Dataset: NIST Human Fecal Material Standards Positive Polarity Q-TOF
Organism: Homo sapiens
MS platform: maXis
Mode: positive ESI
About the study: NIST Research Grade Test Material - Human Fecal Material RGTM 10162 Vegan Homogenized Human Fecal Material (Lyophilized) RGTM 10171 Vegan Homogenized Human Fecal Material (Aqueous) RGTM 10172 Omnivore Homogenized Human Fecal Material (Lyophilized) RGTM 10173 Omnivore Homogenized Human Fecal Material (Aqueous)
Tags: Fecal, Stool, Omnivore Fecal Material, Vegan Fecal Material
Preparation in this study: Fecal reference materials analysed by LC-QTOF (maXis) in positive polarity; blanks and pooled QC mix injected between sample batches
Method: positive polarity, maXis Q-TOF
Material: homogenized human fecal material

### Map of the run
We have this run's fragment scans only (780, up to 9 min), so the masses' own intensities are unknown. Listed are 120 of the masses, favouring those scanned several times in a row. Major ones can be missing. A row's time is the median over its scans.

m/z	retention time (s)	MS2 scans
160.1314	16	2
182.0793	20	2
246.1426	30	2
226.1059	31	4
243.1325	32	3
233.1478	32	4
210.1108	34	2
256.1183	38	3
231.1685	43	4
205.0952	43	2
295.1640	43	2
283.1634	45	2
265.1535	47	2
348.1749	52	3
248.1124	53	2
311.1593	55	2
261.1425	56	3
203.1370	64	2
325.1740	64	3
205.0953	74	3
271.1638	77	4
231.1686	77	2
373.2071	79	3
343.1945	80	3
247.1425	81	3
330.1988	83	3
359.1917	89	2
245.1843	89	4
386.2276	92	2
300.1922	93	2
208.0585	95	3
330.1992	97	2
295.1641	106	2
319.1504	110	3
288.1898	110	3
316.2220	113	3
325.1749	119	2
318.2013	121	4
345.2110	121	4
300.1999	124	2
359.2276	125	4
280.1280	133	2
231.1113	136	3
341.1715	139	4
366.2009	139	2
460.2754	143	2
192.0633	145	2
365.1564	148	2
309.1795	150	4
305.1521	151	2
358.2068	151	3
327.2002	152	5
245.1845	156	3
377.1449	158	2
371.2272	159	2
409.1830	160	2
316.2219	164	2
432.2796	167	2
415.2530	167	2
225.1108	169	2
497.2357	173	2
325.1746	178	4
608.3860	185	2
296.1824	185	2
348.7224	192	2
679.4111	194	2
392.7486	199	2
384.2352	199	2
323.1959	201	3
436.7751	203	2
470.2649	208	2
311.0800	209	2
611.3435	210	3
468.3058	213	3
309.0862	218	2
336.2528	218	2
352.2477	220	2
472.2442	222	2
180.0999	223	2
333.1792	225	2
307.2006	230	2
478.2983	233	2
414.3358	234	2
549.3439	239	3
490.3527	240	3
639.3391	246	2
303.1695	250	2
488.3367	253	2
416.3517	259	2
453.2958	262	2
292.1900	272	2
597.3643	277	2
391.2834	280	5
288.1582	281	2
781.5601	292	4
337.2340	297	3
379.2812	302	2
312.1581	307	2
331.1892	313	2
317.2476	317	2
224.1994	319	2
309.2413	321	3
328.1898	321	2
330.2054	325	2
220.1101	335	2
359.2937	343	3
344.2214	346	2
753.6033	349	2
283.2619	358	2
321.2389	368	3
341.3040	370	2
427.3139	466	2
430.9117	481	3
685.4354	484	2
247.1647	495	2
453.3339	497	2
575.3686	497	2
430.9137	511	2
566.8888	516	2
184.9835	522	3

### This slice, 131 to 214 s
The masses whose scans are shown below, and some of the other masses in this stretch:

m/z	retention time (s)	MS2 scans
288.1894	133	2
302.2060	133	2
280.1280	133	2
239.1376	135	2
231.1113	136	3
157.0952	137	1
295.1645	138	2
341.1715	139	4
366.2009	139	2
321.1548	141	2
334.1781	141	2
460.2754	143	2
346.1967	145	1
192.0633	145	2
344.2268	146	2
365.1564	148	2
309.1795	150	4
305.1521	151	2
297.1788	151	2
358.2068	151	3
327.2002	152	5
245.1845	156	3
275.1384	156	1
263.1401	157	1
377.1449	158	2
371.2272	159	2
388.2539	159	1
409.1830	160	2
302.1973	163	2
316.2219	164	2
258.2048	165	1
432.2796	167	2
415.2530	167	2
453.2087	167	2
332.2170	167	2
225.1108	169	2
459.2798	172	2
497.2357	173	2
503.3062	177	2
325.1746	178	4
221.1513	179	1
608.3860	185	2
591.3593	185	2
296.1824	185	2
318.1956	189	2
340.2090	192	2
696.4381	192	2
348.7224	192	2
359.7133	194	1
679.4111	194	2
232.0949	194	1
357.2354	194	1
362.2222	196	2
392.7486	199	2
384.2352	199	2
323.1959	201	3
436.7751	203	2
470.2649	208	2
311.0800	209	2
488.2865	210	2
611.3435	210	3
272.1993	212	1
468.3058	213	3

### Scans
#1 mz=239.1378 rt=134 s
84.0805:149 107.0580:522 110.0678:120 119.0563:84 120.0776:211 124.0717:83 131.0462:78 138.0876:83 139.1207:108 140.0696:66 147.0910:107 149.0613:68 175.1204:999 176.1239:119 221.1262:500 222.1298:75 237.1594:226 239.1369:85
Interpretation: Composition C12H19N2O3+; not identified further. (p = 0.93). Class: Carboxylic acids and derivatives. This scan alone may not settle the call.
Fragment ions: 84.0805 = C5H10N+; 107.0580 = C6H7N2+; 139.1207 = C8H15N2+; 140.0696 = C7H10NO2+ (loss of C5H9NO); 147.0910 = C9H11N2+ (loss of C3H8O3); 175.1204 = C11H15N2+ (loss of CH2O2 + H2O); 221.1262 = C12H17N2O2+ (loss of H2O); 239.1369 = precursor

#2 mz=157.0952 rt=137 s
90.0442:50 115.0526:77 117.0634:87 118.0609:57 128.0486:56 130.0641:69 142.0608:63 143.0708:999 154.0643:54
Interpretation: Low-mass fragments fit 117.0634 C4H9N2O2+. No confident formula. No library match.

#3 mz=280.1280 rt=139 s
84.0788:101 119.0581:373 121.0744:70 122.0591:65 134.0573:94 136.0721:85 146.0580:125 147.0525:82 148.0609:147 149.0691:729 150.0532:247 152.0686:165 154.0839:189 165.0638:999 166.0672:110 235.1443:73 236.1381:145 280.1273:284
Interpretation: Composition C13H18N3O4+; not identified further. (p = 0.93).
Fragment ions: 84.0788 = C5H10N+; 119.0581 = C7H7N2+; 121.0744 = C7H9N2+; 122.0591 = C7H8NO+; 134.0573 = C8H8NO+; 146.0580 = C9H8NO+; 147.0525 = C8H7N2O+; 148.0609 = C8H8N2O+•; 149.0691 = C8H9N2O+; 150.0532 = C8H8NO2+; 152.0686 = C8H10NO2+; 154.0839 = C8H12NO2+; 165.0638 = C8H9N2O2+; 236.1381 = C12H18N3O2+ (loss of CO2); 280.1273 = precursor
Structure candidates for C13H17N3O4 [M+H]+, most likely first: 12% Cc1ncc(CO)c(C=NN2CCCC2C(=O)O)c1O (in silico); 88% none of these

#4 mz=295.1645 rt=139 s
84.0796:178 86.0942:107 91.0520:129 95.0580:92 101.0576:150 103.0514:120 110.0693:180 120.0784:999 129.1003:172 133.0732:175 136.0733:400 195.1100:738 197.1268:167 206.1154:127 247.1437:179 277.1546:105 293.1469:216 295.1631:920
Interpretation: Composition C15H23N2O4+; not identified further. (p = 0.94).
Fragment ions: 84.0796 = C5H10N+; 91.0520 = C7H7+; 101.0576 = C5H9O2+; 120.0784 = C8H10N+; 129.1003 = C6H13N2O+; 133.0732 = C8H9N2+; 136.0733 = C8H10NO+; 195.1100 = C10H15N2O2+; 197.1268 = C10H17N2O2+ (loss of C5H6O2); 206.1154 = C12H16NO2+ (loss of C3H7NO2); 295.1631 = precursor

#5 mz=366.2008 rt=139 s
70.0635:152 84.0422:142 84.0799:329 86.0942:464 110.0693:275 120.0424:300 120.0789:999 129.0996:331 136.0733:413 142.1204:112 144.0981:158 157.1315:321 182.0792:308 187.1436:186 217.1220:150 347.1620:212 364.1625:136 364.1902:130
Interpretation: Ion C18H28N3O5+, likely [M+H]+ of C18H27N3O5; structure open. (p = 0.94). Class: Polypeptides.
Fragment ions: 70.0635 = C4H8N+; 84.0422 = C4H6NO+; 84.0799 = C5H10N+; 86.0942 = C5H12N+; 110.0693 = C5H8N3+; 120.0424 = C7H6NO+; 120.0789 = C8H10N+; 129.0996 = C6H13N2O+; 136.0733 = C8H10NO+; 142.1204 = C8H16NO+; 157.1315 = C8H17N2O+; 182.0792 = C9H12NO3+
Structure candidates for C18H27N3O5 [M+H]+, most likely first: 7% Ala-Leu-Tyr, CC(C)CC(NC(=O)C(C)N)C(=O)NC(Cc1ccc(O)cc1)C(=O)O; 6% Leu-Ala-Tyr, CC(C)CC(N)C(=O)NC(C)C(=O)NC(Cc1ccc(O)cc1)C(=O)O; 5% Ile-Ala-Tyr, CCC(C)C(N)C(=O)NC(C)C(=O)NC(Cc1ccc(O)cc1)C(=O)O; 4% Ala-Ile-Tyr, CCC(C)C(NC(=O)C(C)N)C(=O)NC(Cc1ccc(O)cc1)C(=O)O; 3% Leu-Ser-Phe, CC(C)CC(N)C(=O)NC(CO)C(=O)NC(Cc1ccccc1)C(=O)O; 75% none of these

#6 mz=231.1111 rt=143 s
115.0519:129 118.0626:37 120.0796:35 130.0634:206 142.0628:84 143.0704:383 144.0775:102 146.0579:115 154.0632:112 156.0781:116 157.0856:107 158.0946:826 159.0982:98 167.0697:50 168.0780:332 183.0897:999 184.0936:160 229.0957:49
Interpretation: Composition C13H15N2O2+; not identified further. (p = 1.00).
Fragment ions: 115.0519 = C9H7+; 130.0634 = C9H8N+; 142.0628 = C10H8N+ (loss of C3H7NO2); 143.0704 = C10H9N+•; 146.0579 = C9H8NO+ (loss of C4H7NO); 154.0632 = C11H8N+ (loss of C2H7NO2); 156.0781 = C11H10N+ (loss of C2H5NO2); 157.0856 = C11H11N+•; 158.0946 = C11H12N+ (loss of C2H3NO2); 168.0780 = C12H10N+ (loss of CH5NO2); 183.0897 = C12H11N2+ (loss of CH4O2)

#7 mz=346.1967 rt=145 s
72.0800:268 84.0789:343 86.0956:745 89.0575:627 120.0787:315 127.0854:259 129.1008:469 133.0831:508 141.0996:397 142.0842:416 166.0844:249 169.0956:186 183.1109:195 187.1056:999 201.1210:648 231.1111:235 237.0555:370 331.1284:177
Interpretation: Ion C15H28N3O6+, likely [M+H]+ of C15H27N3O6; structure open. (p = 0.99).
Fragment ions: 72.0800 = C4H10N+; 84.0789 = C5H10N+; 86.0956 = C5H12N+; 120.0787 = C8H10N+; 127.0854 = C6H11N2O+; 129.1008 = C6H13N2O+; 141.0996 = C7H13N2O+; 142.0842 = C7H12NO2+; 166.0844 = C9H12NO2+; 169.0956 = C8H13N2O2+; 183.1109 = C9H15N2O2+; 187.1056 = C8H15N2O3+; 201.1210 = C9H17N2O3+; 231.1111 = C13H15N2O2+
Structure candidates for C15H27N3O6 [M+H]+, most likely first: 7% Asp-Val-Leu, CC(C)CC(NC(=O)C(NC(=O)C(N)CC(=O)O)C(C)C)C(=O)O; 4% Leu-Asp-Val, CC(C)CC(N)C(=O)NC(CC(=O)O)C(=O)NC(C(=O)O)C(C)C; 4% Asp-Ile-Val, CCC(C)C(NC(=O)C(N)CC(=O)O)C(=O)NC(C(=O)O)C(C)C; 4% Asp-Val-Ile, CCC(C)C(NC(=O)C(NC(=O)C(N)CC(=O)O)C(C)C)C(=O)O; 81% none of these

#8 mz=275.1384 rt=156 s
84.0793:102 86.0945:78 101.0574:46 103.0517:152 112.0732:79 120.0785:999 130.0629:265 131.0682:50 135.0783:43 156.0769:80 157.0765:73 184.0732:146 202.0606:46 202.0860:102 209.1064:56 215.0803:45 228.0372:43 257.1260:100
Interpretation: Ion C15H19N2O3+, likely [M+H]+ of C15H18N2O3; structure open. (p = 0.83).
Fragment ions: 84.0793 = C5H10N+; 86.0945 = C5H12N+; 101.0574 = C5H9O2+; 112.0732 = C6H10NO+; 120.0785 = C8H10N+; 130.0629 = C9H8N+; 135.0783 = C9H11O+; 215.0803 = C12H11N2O2+ (loss of C3H8O); 257.1260 = C15H17N2O2+ (loss of H2O)

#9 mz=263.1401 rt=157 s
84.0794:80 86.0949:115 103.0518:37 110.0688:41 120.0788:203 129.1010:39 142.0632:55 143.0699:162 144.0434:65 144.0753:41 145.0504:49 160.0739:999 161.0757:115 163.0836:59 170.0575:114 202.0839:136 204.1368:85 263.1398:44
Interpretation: Tentative composition C11H23N2O3S+. The call may need more than this one scan. Much of the strong signal is not assigned to this ion.

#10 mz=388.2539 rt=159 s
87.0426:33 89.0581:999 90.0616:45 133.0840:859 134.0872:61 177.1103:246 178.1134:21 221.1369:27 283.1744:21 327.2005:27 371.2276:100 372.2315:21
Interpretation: Best structure, with high confidence: Octaethylene glycol, OCCOCCOCCOCCOCCOCCOCCOCCO (C16H34O9, [M+NH4]+). (p = 0.90). Class: Organooxygen compounds.
Fragment ions: 89.0581 = C4H9O2+ from *CCOCCO; 133.0840 = C6H13O3+ from *CCOCCOCCO; 177.1103 = C8H17O4+ from *CCOCCOCCOCCO
Structure candidates for C16H34O9 [M+NH4]+, most likely first: 90% Octaethylene glycol, OCCOCCOCCOCCOCCOCCOCCOCCO; 10% none of these

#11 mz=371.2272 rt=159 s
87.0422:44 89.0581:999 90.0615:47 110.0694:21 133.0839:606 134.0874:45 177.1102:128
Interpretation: Appears at about the same time as scan 10, and the two masses fit one molecule, C16H34O9, as [M+NH4]+ there and [M+H]+ here. Best structure, with high confidence: Octaethylene glycol, OCCOCCOCCOCCOCCOCCOCCOCCO (C16H34O9, [M+H]+). (p = 0.92).
Fragment ions: 87.0422 = C4H7O2+; 89.0581 = C4H9O2+ from *CCOCCO; 133.0839 = C6H13O3+ from *CCOCCOCCO; 177.1102 = C8H17O4+ from *CCOCCOCCOCCO
Structure candidates for C16H34O9 [M+H]+, most likely first: 92% Octaethylene glycol, OCCOCCOCCOCCOCCOCCOCCOCCO; 8% none of these

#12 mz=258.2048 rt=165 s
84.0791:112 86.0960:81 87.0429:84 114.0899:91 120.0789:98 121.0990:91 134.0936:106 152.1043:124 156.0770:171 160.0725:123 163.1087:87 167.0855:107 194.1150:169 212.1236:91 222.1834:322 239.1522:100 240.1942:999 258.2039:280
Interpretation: Ion C14H28NO3+, likely [M+H]+ of C14H27NO3; structure open. (p = 0.77).
Fragment ions: 84.0791 = C5H10N+; 86.0960 = C5H12N+; 87.0429 = C4H7O2+; 114.0899 = C6H12NO+; 120.0789 = C8H10N+; 121.0990 = C9H13+; 134.0936 = C9H12N+; 163.1087 = C11H15O+; 222.1834 = C14H24NO+ (loss of 2 H2O); 240.1942 = C14H26NO2+ (loss of H2O); 258.2039 = precursor

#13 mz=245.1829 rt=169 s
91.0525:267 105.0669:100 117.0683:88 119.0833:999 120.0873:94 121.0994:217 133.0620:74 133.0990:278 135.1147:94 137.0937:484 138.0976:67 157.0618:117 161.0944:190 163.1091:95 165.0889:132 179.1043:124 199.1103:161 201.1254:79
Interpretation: No confident formula. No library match.

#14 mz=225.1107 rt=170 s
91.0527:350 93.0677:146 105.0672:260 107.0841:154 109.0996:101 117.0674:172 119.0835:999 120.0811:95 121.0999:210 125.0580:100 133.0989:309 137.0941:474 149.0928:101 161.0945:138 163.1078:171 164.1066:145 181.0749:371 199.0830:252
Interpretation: Composition C12H17O4+; not identified further. (p = 1.00).
Fragment ions: 91.0527 = C7H7+; 93.0677 = C7H9+; 107.0841 = C8H11+; 109.0996 = C8H13+; 117.0674 = C9H9+; 119.0835 = C9H11+; 121.0999 = C9H13+; 125.0580 = C7H9O2+; 133.0989 = C10H13+ (loss of C2H4O4); 137.0941 = C9H13O+ (loss of C3H4O3); 161.0945 = C11H13O+ (loss of CH2O2 + H2O)

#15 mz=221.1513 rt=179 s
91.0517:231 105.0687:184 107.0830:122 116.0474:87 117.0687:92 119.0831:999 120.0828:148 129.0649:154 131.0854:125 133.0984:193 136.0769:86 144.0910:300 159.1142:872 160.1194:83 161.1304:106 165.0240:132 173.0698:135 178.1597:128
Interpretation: Low-mass fragments fit 161.1304 C12H17+, 117.0687 C9H9+, 105.0687 C8H9+. Formula candidates: C14H21O2+ 0.23. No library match.

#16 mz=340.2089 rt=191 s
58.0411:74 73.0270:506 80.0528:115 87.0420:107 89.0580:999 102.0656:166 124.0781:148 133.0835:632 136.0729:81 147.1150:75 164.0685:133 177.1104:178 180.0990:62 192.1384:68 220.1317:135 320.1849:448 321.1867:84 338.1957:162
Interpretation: Low-mass fragments fit 147.1150 C11H15+, 89.0580 C4H9O2+, 87.0420 C4H7O2+, 73.0270 C3H5O2+. Possible markers: 89.0580 (polyethylene glycol unit). Formula candidates: C18H30NO5+ 0.16. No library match.

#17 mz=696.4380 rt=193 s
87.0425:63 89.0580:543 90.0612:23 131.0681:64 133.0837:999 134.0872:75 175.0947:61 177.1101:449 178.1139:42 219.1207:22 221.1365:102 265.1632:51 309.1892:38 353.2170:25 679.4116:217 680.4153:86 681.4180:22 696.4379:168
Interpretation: Likely HO-PEG15-OH, OCCOCCOCCOCCOCCOCCOCCOCCOCCOCCOCCOCCOCCOCCOCCO (C30H62O16, [M+NH4]+). (p = 0.76).
Fragment ions: 87.0425 = C4H7O2+; 89.0580 = C4H9O2+ from *CCOCCO; 131.0681 = C6H11O3+; 133.0837 = C6H13O3+ from *CCOCCOCCO; 175.0947 = C8H15O4+; 177.1101 = C8H17O4+ from *CCOCCOCCOCCO; 221.1365 = C10H21O5+ from *CCOCCOCCOCCOCCO
Structure candidates for C30H62O16 [M+NH4]+, most likely first: 76% HO-PEG15-OH, OCCOCCOCCOCCOCCOCCOCCOCCOCCOCCOCCOCCOCCOCCOCCO; 24% none of these

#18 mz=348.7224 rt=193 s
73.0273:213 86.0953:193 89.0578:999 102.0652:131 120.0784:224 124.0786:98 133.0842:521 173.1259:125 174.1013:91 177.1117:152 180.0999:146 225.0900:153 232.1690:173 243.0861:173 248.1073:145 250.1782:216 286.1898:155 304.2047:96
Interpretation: Low-mass fragments fit 89.0578 C4H9O2+, 86.0953 C5H12N+, 73.0273 C3H5O2+. Possible markers: 89.0578 (polyethylene glycol unit), 86.0953 (leucine or isoleucine immonium). No confident formula. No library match.

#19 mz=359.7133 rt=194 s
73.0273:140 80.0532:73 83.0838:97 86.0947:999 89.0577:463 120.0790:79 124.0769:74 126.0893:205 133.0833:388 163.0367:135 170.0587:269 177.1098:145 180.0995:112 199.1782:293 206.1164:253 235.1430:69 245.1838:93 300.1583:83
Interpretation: Low-mass fragments fit 120.0790 C8H10N+, 89.0577 C4H9O2+, 86.0947 C5H12N+, 83.0838 C6H11+, 73.0273 C3H5O2+. Possible markers: 89.0577 (polyethylene glycol unit), 86.0947 (leucine or isoleucine immonium). No confident formula. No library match.

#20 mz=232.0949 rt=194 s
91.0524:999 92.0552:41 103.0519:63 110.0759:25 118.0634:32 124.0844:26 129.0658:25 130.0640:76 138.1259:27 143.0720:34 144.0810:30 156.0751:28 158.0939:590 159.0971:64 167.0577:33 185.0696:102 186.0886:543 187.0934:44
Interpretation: Ion C13H14NO3+, likely [M+H]+ of C13H13NO3; structure open. (p = 0.85).
Fragment ions: 91.0524 = C7H7+; 103.0519 = C8H7+; 130.0640 = C9H8N+; 158.0939 = C11H12N+ (loss of C2H2O3); 186.0886 = C12H12NO+ (loss of CH2O2)
Structure candidates for C13H13NO3 [M+H]+, most likely first: 9% O=C(O)C(Cc1ccccc1)N1CC=CC1=O (in silico); 4% O=C(O)C1CCC(=O)N1C=Cc1ccccc1 (in silico); 4% 1-benzyl-3-oxa-8-azabicyclo[3.2.1]octane-2,4-dione, O=C1OC(=O)C2(Cc3ccccc3)CCC1N2; 83% none of these

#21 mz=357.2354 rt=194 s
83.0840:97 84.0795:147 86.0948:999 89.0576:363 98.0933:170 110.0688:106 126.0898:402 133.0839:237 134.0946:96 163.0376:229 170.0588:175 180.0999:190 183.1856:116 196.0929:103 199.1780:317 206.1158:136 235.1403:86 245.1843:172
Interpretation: Low-mass fragments fit 134.0946 C9H12N+, 89.0576 C4H9O2+, 86.0948 C5H12N+, 84.0795 C5H10N+, 83.0840 C6H11+. Possible markers: 89.0576 (polyethylene glycol unit), 86.0948 (leucine or isoleucine immonium). Formula candidates: C18H33N2O5+ 0.08. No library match.

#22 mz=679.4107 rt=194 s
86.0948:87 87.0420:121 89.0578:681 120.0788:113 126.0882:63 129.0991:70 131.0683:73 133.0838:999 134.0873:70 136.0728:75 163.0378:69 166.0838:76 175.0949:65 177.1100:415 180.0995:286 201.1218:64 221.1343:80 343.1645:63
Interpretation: Appears at about the same time as scan 17, and the two masses fit one molecule, C30H62O16, as [M+NH4]+ there and [M+H]+ here. [M+H]+ of C30H62O16; best candidate, uncertain: HO-PEG15-OH, OCCOCCOCCOCCOCCOCCOCCOCCOCCOCCOCCOCCOCCOCCOCCO. (p = 0.68).
Fragment ions: 87.0420 = C4H7O2+; 89.0578 = C4H9O2+; 131.0683 = C6H11O3+; 133.0838 = C6H13O3+; 163.0378 = C9H7O3+; 175.0949 = C8H15O4+; 177.1100 = C8H17O4+; 221.1343 = C10H21O5+; 343.1645 = C24H23O2+
Structure candidates for C30H62O16 [M+H]+, most likely first: 68% HO-PEG15-OH, OCCOCCOCCOCCOCCOCCOCCOCCOCCOCCOCCOCCOCCOCCOCCO; 32% none of these

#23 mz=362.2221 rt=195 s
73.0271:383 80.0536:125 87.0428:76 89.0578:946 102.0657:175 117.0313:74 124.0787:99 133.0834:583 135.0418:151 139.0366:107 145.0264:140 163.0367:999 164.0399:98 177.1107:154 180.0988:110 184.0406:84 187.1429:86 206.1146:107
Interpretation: Low-mass fragments fit 89.0578 C4H9O2+, 87.0428 C4H7O2+, 73.0271 C3H5O2+. Possible markers: 89.0578 (polyethylene glycol unit). No confident formula. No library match.

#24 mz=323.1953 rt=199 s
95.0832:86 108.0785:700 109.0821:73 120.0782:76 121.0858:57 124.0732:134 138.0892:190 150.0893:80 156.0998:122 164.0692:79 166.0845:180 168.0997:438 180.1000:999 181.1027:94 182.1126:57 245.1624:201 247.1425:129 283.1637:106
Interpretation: Tentative composition C17H27N2O4+. (p = 0.64).
Fragment ions: 108.0785 = C7H10N+; 120.0782 = C8H10N+; 124.0732 = C7H10NO+; 138.0892 = C8H12NO+; 150.0893 = C9H12NO+; 156.0998 = C8H14NO2+; 164.0692 = C9H10NO2+; 166.0845 = C9H12NO2+; 168.0997 = C9H14NO2+; 180.1000 = C10H14NO2+; 245.1624 = C15H21N2O+ (loss of C2H6O3); 247.1425 = C14H19N2O2+ (loss of C3H8O2); 283.1637 = C14H23N2O4+ (loss of C3H4)

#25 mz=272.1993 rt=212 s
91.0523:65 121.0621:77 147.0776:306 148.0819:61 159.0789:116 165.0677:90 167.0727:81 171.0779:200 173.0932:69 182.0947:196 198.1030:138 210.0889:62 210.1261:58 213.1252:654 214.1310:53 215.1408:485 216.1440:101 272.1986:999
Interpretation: Composition C18H26NO+; not identified further. (p = 1.00). Class: Morphinans.
Fragment ions: 91.0523 = C7H7+; 147.0776 = C10H11O+; 159.0789 = C11H11O+; 171.0779 = C12H11O+; 173.0932 = C12H13O+ (loss of C6H13N); 198.1030 = C14H14O+•; 210.1261 = C15H16N+; 213.1252 = C15H17O+ (loss of C3H9N); 215.1408 = C15H19O+ (loss of C3H7N); 272.1986 = precursor

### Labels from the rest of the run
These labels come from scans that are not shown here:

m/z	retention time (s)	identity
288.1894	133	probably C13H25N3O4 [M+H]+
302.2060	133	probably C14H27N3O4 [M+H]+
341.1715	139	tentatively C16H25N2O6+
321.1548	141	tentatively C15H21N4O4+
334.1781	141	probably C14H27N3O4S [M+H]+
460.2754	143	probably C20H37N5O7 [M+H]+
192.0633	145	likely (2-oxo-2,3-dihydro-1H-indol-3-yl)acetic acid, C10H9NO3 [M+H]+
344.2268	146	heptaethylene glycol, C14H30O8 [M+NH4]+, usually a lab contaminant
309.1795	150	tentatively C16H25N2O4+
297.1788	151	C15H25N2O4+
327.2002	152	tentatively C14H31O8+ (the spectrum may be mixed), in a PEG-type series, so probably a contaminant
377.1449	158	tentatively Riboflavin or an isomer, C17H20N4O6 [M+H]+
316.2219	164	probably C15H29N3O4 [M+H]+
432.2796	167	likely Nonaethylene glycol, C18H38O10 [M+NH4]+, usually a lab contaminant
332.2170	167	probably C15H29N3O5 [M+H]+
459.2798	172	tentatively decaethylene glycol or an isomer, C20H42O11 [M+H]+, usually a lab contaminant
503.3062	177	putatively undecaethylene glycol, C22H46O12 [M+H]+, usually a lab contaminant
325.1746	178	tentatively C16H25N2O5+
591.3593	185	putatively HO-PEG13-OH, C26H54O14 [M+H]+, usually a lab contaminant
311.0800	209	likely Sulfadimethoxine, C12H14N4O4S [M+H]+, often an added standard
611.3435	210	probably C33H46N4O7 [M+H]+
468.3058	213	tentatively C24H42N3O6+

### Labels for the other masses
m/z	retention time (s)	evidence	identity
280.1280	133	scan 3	C13H18N3O4+
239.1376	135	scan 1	probably C12H19N2O3+
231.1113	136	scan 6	C13H15N2O2+
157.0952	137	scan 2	unknown
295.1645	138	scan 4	C15H23N2O4+
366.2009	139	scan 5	probably C18H27N3O5 [M+H]+
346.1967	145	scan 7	probably C15H27N3O6 [M+H]+
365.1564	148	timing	probably [M+K]+ of the molecule that gives 344.2268 (heptaethylene glycol), usually a lab contaminant
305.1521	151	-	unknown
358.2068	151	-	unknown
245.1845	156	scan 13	unknown
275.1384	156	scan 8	probably C15H18N2O3 [M+H]+
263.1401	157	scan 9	tentatively C11H23N2O3S+ (the spectrum may be mixed)
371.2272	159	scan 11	Octaethylene glycol, C16H34O9 [M+H]+, usually a lab contaminant
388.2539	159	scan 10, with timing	probably [M+NH4]+ of the molecule that gives 371.2272 (Octaethylene glycol), usually a lab contaminant
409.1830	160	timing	probably [M+K]+ of the molecule that gives 371.2272 (Octaethylene glycol), usually a lab contaminant
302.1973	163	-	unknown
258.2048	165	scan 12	probably C14H27NO3 [M+H]+
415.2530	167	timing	probably [M+H]+ of the molecule that gives 432.2796 (likely Nonaethylene glycol), usually a lab contaminant
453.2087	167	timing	probably [M+K]+ of the molecule that gives 432.2796 (likely Nonaethylene glycol), usually a lab contaminant
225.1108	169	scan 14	C12H17O4+
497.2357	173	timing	probably [M+K]+ of the molecule that gives 459.2798 (tentatively decaethylene glycol or an isomer), usually a lab contaminant
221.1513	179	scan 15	unknown
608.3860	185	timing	probably [M+NH4]+ of the molecule that gives 591.3593 (putatively HO-PEG13-OH), usually a lab contaminant
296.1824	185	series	likely an ethoxylated polymer, in a series 44.026 Da apart in neutral mass
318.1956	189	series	likely an ethoxylated polymer, in a series 44.026 Da apart in neutral mass
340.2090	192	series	likely an ethoxylated polymer, in a series 44.026 Da apart in neutral mass
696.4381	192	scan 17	likely HO-PEG15-OH, C30H62O16 [M+NH4]+, usually a lab contaminant
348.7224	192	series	likely an ethoxylated polymer, in a series 44.026 Da apart in neutral mass
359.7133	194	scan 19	unknown
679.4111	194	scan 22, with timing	probably [M+H]+ of the molecule that gives 696.4381 (likely HO-PEG15-OH), usually a lab contaminant
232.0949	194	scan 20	probably C13H13NO3 [M+H]+
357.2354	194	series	likely an ethoxylated polymer, in a series 44.026 Da apart in neutral mass
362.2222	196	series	likely an ethoxylated polymer, in a series 44.026 Da apart in neutral mass
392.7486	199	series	likely an ethoxylated polymer, in a series 44.026 Da apart in neutral mass
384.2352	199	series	likely an ethoxylated polymer, in a series 44.026 Da apart in neutral mass
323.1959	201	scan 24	tentatively C17H27N2O4+
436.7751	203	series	likely an ethoxylated polymer, in a series 44.026 Da apart in neutral mass
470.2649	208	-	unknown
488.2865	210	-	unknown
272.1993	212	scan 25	C18H26NO+

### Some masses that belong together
- At 146 s, 2 masses probably come from one molecule, heptaethylene glycol (C14H30O8), usually a lab contaminant: 344.2268 [M+NH4]+ and 365.1564 [M+K]+.
- At 159 s, 3 masses probably come from one molecule, Octaethylene glycol (C16H34O9), usually a lab contaminant: 371.2272 [M+H]+, 388.2539 [M+NH4]+ and 409.1830 [M+K]+.
- At 167 s, 3 masses probably come from one molecule, likely Nonaethylene glycol (C18H38O10), usually a lab contaminant: 432.2796 [M+NH4]+, 415.2530 [M+H]+ and 453.2087 [M+K]+.
- At 172 s, 2 masses probably come from one molecule, tentatively decaethylene glycol or an isomer (C20H42O11), usually a lab contaminant: 459.2798 [M+H]+ and 497.2357 [M+K]+.
- At 185 s, 2 masses probably come from one molecule, putatively HO-PEG13-OH (C26H54O14), usually a lab contaminant: 591.3593 [M+H]+ and 608.3860 [M+NH4]+.
- At 192 s, 2 masses probably come from one molecule, likely HO-PEG15-OH (C30H62O16), usually a lab contaminant: 696.4381 [M+NH4]+ and 679.4111 [M+H]+.